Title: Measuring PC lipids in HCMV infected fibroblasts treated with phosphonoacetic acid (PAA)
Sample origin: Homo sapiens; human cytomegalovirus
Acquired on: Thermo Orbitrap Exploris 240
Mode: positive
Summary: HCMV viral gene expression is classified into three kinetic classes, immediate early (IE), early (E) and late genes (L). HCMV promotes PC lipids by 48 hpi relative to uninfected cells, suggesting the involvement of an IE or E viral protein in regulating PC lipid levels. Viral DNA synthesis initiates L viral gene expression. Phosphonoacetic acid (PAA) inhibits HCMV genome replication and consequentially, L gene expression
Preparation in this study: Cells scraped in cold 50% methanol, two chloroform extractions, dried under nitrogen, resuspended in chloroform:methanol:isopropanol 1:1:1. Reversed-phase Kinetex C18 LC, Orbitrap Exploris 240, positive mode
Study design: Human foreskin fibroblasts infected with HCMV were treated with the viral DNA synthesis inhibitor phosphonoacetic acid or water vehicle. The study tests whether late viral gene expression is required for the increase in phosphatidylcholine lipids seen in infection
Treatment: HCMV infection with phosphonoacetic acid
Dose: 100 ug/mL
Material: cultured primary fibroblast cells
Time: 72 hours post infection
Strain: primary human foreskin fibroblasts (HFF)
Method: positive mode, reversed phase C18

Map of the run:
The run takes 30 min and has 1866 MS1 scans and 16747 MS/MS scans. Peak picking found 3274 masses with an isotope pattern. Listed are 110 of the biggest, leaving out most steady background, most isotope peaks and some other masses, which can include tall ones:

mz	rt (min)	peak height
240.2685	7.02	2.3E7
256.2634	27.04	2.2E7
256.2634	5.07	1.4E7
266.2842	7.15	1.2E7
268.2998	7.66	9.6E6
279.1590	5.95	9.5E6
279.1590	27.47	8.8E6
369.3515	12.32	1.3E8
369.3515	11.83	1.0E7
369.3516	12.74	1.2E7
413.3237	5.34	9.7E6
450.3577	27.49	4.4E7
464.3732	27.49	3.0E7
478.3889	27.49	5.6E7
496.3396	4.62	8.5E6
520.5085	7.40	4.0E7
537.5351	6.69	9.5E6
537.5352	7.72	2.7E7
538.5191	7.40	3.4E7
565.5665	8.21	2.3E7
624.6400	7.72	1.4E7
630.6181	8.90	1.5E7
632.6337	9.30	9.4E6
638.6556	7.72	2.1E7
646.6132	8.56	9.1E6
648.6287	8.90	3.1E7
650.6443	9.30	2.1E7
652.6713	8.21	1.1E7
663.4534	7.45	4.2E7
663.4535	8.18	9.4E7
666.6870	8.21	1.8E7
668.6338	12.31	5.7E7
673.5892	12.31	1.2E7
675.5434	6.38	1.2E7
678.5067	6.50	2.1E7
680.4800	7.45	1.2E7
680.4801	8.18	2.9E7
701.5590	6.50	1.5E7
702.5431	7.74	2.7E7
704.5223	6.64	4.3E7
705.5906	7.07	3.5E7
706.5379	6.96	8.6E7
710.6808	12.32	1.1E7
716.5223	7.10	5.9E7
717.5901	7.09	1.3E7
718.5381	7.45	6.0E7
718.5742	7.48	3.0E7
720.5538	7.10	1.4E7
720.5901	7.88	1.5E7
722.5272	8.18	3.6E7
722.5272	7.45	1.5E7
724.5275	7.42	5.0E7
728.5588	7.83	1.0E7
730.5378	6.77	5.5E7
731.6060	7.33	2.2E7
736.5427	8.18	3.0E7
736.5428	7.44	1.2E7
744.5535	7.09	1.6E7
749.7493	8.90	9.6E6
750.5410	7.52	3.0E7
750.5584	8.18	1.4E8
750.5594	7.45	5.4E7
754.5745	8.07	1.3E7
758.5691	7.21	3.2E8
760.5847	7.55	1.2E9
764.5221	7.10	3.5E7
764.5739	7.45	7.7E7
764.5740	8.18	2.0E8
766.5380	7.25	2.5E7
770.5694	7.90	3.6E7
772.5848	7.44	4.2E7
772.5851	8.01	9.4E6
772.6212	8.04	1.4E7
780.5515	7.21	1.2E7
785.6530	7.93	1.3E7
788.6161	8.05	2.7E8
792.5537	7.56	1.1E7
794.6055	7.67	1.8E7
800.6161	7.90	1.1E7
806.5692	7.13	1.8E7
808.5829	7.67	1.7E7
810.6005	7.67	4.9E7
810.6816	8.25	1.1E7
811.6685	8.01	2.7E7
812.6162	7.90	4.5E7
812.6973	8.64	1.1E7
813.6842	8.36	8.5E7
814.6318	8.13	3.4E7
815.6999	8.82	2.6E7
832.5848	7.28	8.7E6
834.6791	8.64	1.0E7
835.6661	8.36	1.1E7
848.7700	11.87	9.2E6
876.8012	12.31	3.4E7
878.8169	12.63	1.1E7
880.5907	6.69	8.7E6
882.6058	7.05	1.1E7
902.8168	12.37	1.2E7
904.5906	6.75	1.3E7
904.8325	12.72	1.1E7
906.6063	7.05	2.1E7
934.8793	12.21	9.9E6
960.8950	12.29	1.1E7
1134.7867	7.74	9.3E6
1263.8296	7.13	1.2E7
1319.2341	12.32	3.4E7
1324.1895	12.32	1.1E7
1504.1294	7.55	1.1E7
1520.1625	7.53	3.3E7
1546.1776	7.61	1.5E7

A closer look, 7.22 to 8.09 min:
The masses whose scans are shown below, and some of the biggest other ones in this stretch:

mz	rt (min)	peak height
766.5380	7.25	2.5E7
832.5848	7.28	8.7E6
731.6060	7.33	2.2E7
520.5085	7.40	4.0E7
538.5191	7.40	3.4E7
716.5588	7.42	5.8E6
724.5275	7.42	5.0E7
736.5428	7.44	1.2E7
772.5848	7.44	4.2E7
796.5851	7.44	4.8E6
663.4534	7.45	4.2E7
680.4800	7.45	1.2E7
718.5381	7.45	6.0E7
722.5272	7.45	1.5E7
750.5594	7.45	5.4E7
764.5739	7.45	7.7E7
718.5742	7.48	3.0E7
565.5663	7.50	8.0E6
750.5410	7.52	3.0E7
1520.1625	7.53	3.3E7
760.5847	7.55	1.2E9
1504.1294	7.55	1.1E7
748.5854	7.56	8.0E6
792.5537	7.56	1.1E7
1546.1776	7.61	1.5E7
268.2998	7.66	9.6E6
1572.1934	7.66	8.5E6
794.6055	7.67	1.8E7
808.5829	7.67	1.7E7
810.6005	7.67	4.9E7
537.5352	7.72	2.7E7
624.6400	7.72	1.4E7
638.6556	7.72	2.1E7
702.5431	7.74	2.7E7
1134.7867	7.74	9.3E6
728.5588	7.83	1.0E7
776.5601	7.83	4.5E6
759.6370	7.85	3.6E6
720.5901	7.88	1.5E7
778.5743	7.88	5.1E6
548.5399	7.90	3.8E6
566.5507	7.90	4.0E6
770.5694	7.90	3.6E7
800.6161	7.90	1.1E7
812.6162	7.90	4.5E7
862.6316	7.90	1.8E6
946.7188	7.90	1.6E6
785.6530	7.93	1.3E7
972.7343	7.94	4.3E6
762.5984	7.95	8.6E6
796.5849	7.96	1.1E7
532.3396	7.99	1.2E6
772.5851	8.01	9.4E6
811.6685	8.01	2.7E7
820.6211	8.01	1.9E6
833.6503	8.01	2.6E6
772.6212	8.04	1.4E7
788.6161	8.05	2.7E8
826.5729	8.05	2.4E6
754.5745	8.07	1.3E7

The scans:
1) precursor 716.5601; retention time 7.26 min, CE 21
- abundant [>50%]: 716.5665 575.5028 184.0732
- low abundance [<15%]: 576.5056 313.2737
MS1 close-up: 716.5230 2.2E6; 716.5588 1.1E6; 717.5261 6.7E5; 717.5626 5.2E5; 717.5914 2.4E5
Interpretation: Ranked ion formulas (unconfirmed): C47H74NO4+ 0.23. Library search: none. The spectrum may be mixed.

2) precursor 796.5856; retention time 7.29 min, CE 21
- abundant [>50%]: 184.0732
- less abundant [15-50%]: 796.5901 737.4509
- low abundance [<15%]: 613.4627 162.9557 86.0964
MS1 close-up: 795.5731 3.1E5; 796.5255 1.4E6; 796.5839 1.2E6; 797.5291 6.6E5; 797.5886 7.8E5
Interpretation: Likely formula C45H82NO8P ([M+H]+, ion C45H83NO8P+). Class: Glycerophospholipids. The spectrum may be mixed.
Peaks:
- 86.0964 C5H12N+
- 184.0732 C5H15NO4P+
- 796.5901 precursor

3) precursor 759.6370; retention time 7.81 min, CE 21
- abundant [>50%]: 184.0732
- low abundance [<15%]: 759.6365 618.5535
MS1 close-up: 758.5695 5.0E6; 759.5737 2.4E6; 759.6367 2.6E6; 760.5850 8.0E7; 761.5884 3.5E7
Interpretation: Lipid SM 38:1;O2 (C43H87N2O6P, [M+H]+); chains and positions are not fixed.
Peaks:
- 184.0732 C5H15NO4P+
- 759.6365 precursor

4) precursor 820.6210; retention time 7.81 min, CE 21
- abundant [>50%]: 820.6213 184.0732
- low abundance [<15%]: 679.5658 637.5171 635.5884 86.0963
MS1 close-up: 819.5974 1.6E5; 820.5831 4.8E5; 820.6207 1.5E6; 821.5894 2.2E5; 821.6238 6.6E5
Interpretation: ether phosphatidylcholine; PC O-40:6; C48H86NO7P; [M+H]+.
Peaks:
- 184.0732 C5H15NO4P+
- 679.5658 C45H75O4+
- 820.6213 precursor

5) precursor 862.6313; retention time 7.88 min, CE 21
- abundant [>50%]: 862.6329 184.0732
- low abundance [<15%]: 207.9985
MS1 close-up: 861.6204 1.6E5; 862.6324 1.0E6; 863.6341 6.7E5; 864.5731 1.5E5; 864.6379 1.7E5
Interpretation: Lipid PC 42:6 (C50H88NO8P, [M+H]+); chains and positions are not fixed.
Peaks:
- 184.0732 C5H15NO4P+
- 862.6329 precursor

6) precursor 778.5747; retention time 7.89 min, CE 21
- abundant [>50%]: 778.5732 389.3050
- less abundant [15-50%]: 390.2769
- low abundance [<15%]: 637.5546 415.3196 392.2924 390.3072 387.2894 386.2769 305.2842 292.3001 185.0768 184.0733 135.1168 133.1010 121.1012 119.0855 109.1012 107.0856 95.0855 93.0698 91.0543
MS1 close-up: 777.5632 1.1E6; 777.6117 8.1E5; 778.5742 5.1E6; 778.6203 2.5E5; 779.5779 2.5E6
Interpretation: Composition C45H81NO7P+; not identified further. Class: Glycerophospholipids.
Peaks:
- 95.0855 C7H11+
- 184.0733 C5H15NO4P+
- 387.2894 C25H39O3+
- 389.3050 C25H41O3+
- 390.2769 C20H41NO4P+
- 392.2924 C20H43NO4P+
- 415.3196 C27H43O3+
- 637.5546 C43H73O3+
- 778.5732 precursor

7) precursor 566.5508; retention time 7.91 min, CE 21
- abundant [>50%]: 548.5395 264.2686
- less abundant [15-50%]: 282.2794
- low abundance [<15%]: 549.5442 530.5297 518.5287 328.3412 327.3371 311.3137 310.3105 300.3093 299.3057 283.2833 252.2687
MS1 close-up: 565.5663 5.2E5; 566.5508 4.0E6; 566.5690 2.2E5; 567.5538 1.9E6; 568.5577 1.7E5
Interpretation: Cer 18:1;O2/18:0, C36H71NO3, [M+H]+; ceramide by its class-specific fragments.
Peaks:
- 252.2687 C17H34N+
- 264.2686 C18H34N+
- 282.2794 C18H36NO+
- 530.5297 C36H68NO+
- 548.5395 C36H70NO2+

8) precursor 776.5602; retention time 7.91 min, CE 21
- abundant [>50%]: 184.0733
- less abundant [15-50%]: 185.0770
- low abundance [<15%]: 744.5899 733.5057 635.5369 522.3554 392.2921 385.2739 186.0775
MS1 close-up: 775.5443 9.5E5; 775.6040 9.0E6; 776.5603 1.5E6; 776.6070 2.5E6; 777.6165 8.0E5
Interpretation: Composition C45H79NO7P+; not identified further. Class: Glycerophospholipids.
Peaks:
- 184.0733 C5H15NO4P+
- 385.2739 C25H37O3+
- 392.2921 C20H43NO4P+
- 522.3554 C26H53NO7P+

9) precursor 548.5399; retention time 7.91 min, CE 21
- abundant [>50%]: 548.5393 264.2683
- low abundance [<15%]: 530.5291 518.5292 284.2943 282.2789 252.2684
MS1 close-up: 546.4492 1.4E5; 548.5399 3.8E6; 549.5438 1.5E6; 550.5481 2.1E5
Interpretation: Comes out with scan 7, and together they fit one molecule, C36H71NO3, as [M+H]+ there and [M+H-H2O]+ here. The ion is then C36H70NO2+.
Peaks:
- 252.2684 C17H34N+
- 264.2683 C18H34N+
- 282.2789 C18H36NO+
- 530.5291 C36H68NO+
- 548.5393 precursor

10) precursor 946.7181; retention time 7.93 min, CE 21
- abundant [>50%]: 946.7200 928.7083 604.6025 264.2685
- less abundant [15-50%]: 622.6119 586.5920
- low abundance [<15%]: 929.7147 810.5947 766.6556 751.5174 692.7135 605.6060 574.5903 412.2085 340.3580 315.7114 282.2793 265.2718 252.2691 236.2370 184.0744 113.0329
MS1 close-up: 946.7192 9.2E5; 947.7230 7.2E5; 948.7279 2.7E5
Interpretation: Likely formula C52H99NO13 ([M+H]+, ion C52H100NO13+).
Peaks:
- 236.2370 C16H30N+
- 252.2691 C17H34N+
- 264.2685 C18H34N+
- 282.2793 C18H36NO+
- 574.5903 C39H76NO+
- 586.5920 C40H76NO+
- 604.6025 C40H78NO2+
- 622.6119 C40H80NO3+
- 766.6556 C46H88NO7+
- 928.7083 C52H98NO12+
- 946.7200 precursor

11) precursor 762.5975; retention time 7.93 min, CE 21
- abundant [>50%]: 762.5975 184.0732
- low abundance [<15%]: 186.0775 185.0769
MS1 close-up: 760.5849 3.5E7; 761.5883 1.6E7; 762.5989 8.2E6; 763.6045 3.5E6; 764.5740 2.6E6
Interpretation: Likely formula C42H84NO8P ([M+H]+, ion C42H85NO8P+).
Peaks:
- 184.0732 C5H15NO4P+
- 762.5975 precursor

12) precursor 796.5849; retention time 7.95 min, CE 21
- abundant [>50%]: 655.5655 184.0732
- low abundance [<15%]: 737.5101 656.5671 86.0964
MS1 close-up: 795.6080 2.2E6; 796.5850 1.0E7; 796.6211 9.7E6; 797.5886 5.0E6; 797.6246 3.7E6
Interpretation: Composition C45H83NO8P+; not identified further. Class: Glycerophospholipids.
Peaks:
- 184.0732 C5H15NO4P+
- 655.5655 C43H75O4+

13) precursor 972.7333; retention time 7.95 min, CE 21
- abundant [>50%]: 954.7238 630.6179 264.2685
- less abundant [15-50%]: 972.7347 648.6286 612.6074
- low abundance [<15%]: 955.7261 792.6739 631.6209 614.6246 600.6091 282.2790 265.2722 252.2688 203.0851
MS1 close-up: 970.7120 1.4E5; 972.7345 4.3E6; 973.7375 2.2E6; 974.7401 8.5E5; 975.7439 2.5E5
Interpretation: Likely formula C54H101NO13 ([M+H]+, ion C54H102NO13+).
Peaks:
- 252.2688 C17H34N+
- 264.2685 C18H34N+
- 282.2790 C18H36NO+
- 600.6091 C41H78NO+
- 612.6074 C42H78NO+
- 630.6179 C42H80NO2+
- 648.6286 C42H82NO3+
- 954.7238 C54H100NO12+
- 972.7347 precursor

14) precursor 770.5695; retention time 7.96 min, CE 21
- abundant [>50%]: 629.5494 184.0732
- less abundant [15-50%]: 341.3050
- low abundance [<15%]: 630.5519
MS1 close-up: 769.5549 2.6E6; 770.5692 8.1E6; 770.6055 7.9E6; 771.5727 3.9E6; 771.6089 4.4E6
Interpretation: Composition C43H81NO8P+; not identified further.
Peaks:
- 184.0732 C5H15NO4P+
- 341.3050 C21H41O3+
- 629.5494 C41H73O4+

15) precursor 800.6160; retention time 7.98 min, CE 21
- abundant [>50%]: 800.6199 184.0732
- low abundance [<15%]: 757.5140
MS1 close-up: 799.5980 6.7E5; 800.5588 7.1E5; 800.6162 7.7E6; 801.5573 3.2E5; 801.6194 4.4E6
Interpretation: Likely formula C45H86NO8P ([M+H]+, ion C45H87NO8P+). Class: Glycerophospholipids.
Peaks:
- 184.0732 C5H15NO4P+
- 800.6199 precursor

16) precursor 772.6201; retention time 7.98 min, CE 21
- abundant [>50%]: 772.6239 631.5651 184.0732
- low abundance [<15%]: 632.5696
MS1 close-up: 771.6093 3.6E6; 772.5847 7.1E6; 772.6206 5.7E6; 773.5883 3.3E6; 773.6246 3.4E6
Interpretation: Lipid PC O-36:2 (C44H86NO7P, [M+H]+); chains and positions are not fixed.
Peaks:
- 184.0732 C5H15NO4P+
- 631.5651 C41H75O4+
- 772.6239 precursor

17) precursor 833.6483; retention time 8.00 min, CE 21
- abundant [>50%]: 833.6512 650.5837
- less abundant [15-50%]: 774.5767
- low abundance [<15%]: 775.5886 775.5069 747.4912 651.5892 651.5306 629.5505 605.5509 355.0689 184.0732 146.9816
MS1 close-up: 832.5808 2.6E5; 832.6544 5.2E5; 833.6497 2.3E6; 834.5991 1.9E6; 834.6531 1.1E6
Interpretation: Lipid SM 42:3;O2 (C47H91N2O6P, [M+Na]+); chains and positions are not fixed.
Peaks:
- 146.9816 C2H5NaO4P+
- 774.5767 C44H82NNaO6P+
- 833.6512 precursor

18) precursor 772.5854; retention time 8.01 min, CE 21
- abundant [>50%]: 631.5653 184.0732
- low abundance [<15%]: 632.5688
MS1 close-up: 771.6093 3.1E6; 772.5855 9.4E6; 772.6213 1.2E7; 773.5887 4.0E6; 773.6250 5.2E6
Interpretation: Composition C43H83NO8P+; not identified further.
Peaks:
- 184.0732 C5H15NO4P+
- 631.5653 C41H75O4+

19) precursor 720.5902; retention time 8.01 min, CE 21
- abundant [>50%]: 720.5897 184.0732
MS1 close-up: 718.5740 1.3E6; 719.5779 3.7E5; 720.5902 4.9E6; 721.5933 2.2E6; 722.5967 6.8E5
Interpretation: Lipid PC O-32:0 (C40H82NO7P, [M+H]+); chains and positions are not fixed.
Peaks:
- 184.0732 C5H15NO4P+
- 720.5897 precursor

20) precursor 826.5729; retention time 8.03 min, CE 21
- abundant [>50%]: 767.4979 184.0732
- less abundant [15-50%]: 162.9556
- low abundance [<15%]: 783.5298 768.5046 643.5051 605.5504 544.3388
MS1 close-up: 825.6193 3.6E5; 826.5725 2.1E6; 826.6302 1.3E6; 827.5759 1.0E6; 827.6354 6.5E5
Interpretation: Lipid PC 36:1 (C44H86NO8P, [M+K]+); chains and positions are not fixed. This ion alone may not settle the call.
Peaks:
- 162.9556 C2H5KO4P+
- 767.4979 C41H77KO8P+

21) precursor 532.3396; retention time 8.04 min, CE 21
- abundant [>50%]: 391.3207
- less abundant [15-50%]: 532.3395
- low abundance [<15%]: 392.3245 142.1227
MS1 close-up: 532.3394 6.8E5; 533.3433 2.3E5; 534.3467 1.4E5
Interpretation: [M+H]+ of LPE 22:3, C27H50NO7P (rule-based lipid annotation).
Peaks:
- 142.1227 C8H16NO+
- 391.3207 C25H43O3+
- 532.3395 precursor

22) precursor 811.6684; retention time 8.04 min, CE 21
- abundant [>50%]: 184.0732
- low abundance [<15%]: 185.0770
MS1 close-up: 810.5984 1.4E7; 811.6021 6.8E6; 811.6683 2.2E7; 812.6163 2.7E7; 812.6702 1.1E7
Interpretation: Elutes with scan 17, and together they fit one molecule, C47H91N2O6P, as [M+Na]+ there and [M+H]+ here. [M+H]+ of SM 42:3;O2, C47H91N2O6P (rule-based lipid annotation). Sum composition; the individual chains are not resolved.
Peaks:
- 184.0732 C5H15NO4P+

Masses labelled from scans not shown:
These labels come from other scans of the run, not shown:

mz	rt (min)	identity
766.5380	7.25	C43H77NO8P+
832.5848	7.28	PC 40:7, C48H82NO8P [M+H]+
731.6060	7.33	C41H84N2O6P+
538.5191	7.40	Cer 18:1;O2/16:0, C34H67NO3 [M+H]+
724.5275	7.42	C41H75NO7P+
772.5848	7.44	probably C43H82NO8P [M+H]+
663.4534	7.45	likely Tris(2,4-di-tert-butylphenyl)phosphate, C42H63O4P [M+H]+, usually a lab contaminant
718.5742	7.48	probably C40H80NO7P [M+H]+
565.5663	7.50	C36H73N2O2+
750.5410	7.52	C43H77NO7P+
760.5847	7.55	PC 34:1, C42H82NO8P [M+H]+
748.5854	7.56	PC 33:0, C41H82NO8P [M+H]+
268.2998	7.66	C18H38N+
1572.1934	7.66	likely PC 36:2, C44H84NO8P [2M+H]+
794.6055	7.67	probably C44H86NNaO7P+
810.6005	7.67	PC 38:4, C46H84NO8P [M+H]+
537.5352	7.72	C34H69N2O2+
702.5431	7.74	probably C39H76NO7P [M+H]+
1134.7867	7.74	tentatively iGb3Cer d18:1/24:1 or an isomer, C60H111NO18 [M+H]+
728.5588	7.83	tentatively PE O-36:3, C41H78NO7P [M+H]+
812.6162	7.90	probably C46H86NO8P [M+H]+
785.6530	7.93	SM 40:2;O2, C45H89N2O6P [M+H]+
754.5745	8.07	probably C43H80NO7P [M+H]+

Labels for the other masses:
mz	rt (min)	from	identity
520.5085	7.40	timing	probably [M+H-H2O]+ of the molecule that gives 538.5191 (Cer 18:1;O2/16:0)
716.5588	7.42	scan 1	unassigned
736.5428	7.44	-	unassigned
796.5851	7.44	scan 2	probably C45H82NO8P [M+H]+ (the spectrum may be mixed)
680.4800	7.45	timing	probably [M+NH4]+ of the molecule that gives 663.4534 (likely Tris(2,4-di-tert-butylphenyl)phosphate), usually a lab contaminant
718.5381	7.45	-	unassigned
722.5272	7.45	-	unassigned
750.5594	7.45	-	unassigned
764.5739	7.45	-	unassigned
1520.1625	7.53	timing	probably [2M+H]+ of the molecule that gives 760.5847 (PC 34:1)
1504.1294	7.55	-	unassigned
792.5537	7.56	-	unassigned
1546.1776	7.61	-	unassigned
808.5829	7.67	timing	probably [M+Na]+ of the molecule that gives 1572.1934 (likely PC 36:2)
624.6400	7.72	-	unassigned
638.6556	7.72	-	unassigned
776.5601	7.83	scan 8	C45H79NO7P+
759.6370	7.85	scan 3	SM 38:1;O2, C43H87N2O6P [M+H]+
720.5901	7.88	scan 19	PC O-32:0, C40H82NO7P [M+H]+
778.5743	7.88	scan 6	C45H81NO7P+
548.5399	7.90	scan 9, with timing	probably [M+H-H2O]+ of the molecule that gives 566.5507 (Cer 18:1;O2/18:0)
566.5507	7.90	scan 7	Cer 18:1;O2/18:0, C36H71NO3 [M+H]+
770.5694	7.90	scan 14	C43H81NO8P+
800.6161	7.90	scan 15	probably C45H86NO8P [M+H]+
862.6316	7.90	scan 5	PC 42:6, C50H88NO8P [M+H]+
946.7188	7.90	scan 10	probably C52H99NO13 [M+H]+
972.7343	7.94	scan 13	probably C54H101NO13 [M+H]+
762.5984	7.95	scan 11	probably C42H84NO8P [M+H]+
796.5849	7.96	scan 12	C45H83NO8P+
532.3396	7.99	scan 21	LPE 22:3, C27H50NO7P [M+H]+
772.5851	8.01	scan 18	C43H83NO8P+
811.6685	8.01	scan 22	SM 42:3;O2, C47H91N2O6P [M+H]+
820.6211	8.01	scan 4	PC O-40:6, C48H86NO7P [M+H]+
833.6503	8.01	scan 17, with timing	probably [M+Na]+ of the molecule that gives 811.6685 (SM 42:3;O2)
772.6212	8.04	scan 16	PC O-36:2, C44H86NO7P [M+H]+
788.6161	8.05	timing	probably [M+H]+ of the molecule that gives 826.5729 (likely PC 36:1)
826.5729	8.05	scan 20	likely PC 36:1, C44H86NO8P [M+K]+

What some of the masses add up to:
- At 7.40 min, 2 masses probably come from one molecule, Cer 18:1;O2/16:0 (C34H67NO3): 538.5191 [M+H]+ and 520.5085 [M+H-H2O]+.
- At 7.45 min, 2 masses probably come from one molecule, likely Tris(2,4-di-tert-butylphenyl)phosphate (C42H63O4P), usually a lab contaminant: 663.4534 [M+H]+ and 680.4800 [M+NH4]+.
- At 7.55 min, 2 masses probably come from one molecule, PC 34:1 (C42H82NO8P): 760.5847 [M+H]+ and 1520.1625 [2M+H]+.
- At 7.66 min, 2 masses probably come from one molecule, likely PC 36:2 (C44H84NO8P): 1572.1934 [2M+H]+ and 808.5829 [M+Na]+.
- At 7.90 min, 2 masses probably come from one molecule, Cer 18:1;O2/18:0 (C36H71NO3): 566.5507 [M+H]+ and 548.5399 [M+H-H2O]+.
- At 8.01 min, 2 masses probably come from one molecule, SM 42:3;O2 (C47H91N2O6P): 811.6685 [M+H]+ and 833.6503 [M+Na]+.
- At 8.05 min, 2 masses probably come from one molecule, likely PC 36:1 (C44H86NO8P): 826.5729 [M+K]+ and 788.6161 [M+H]+.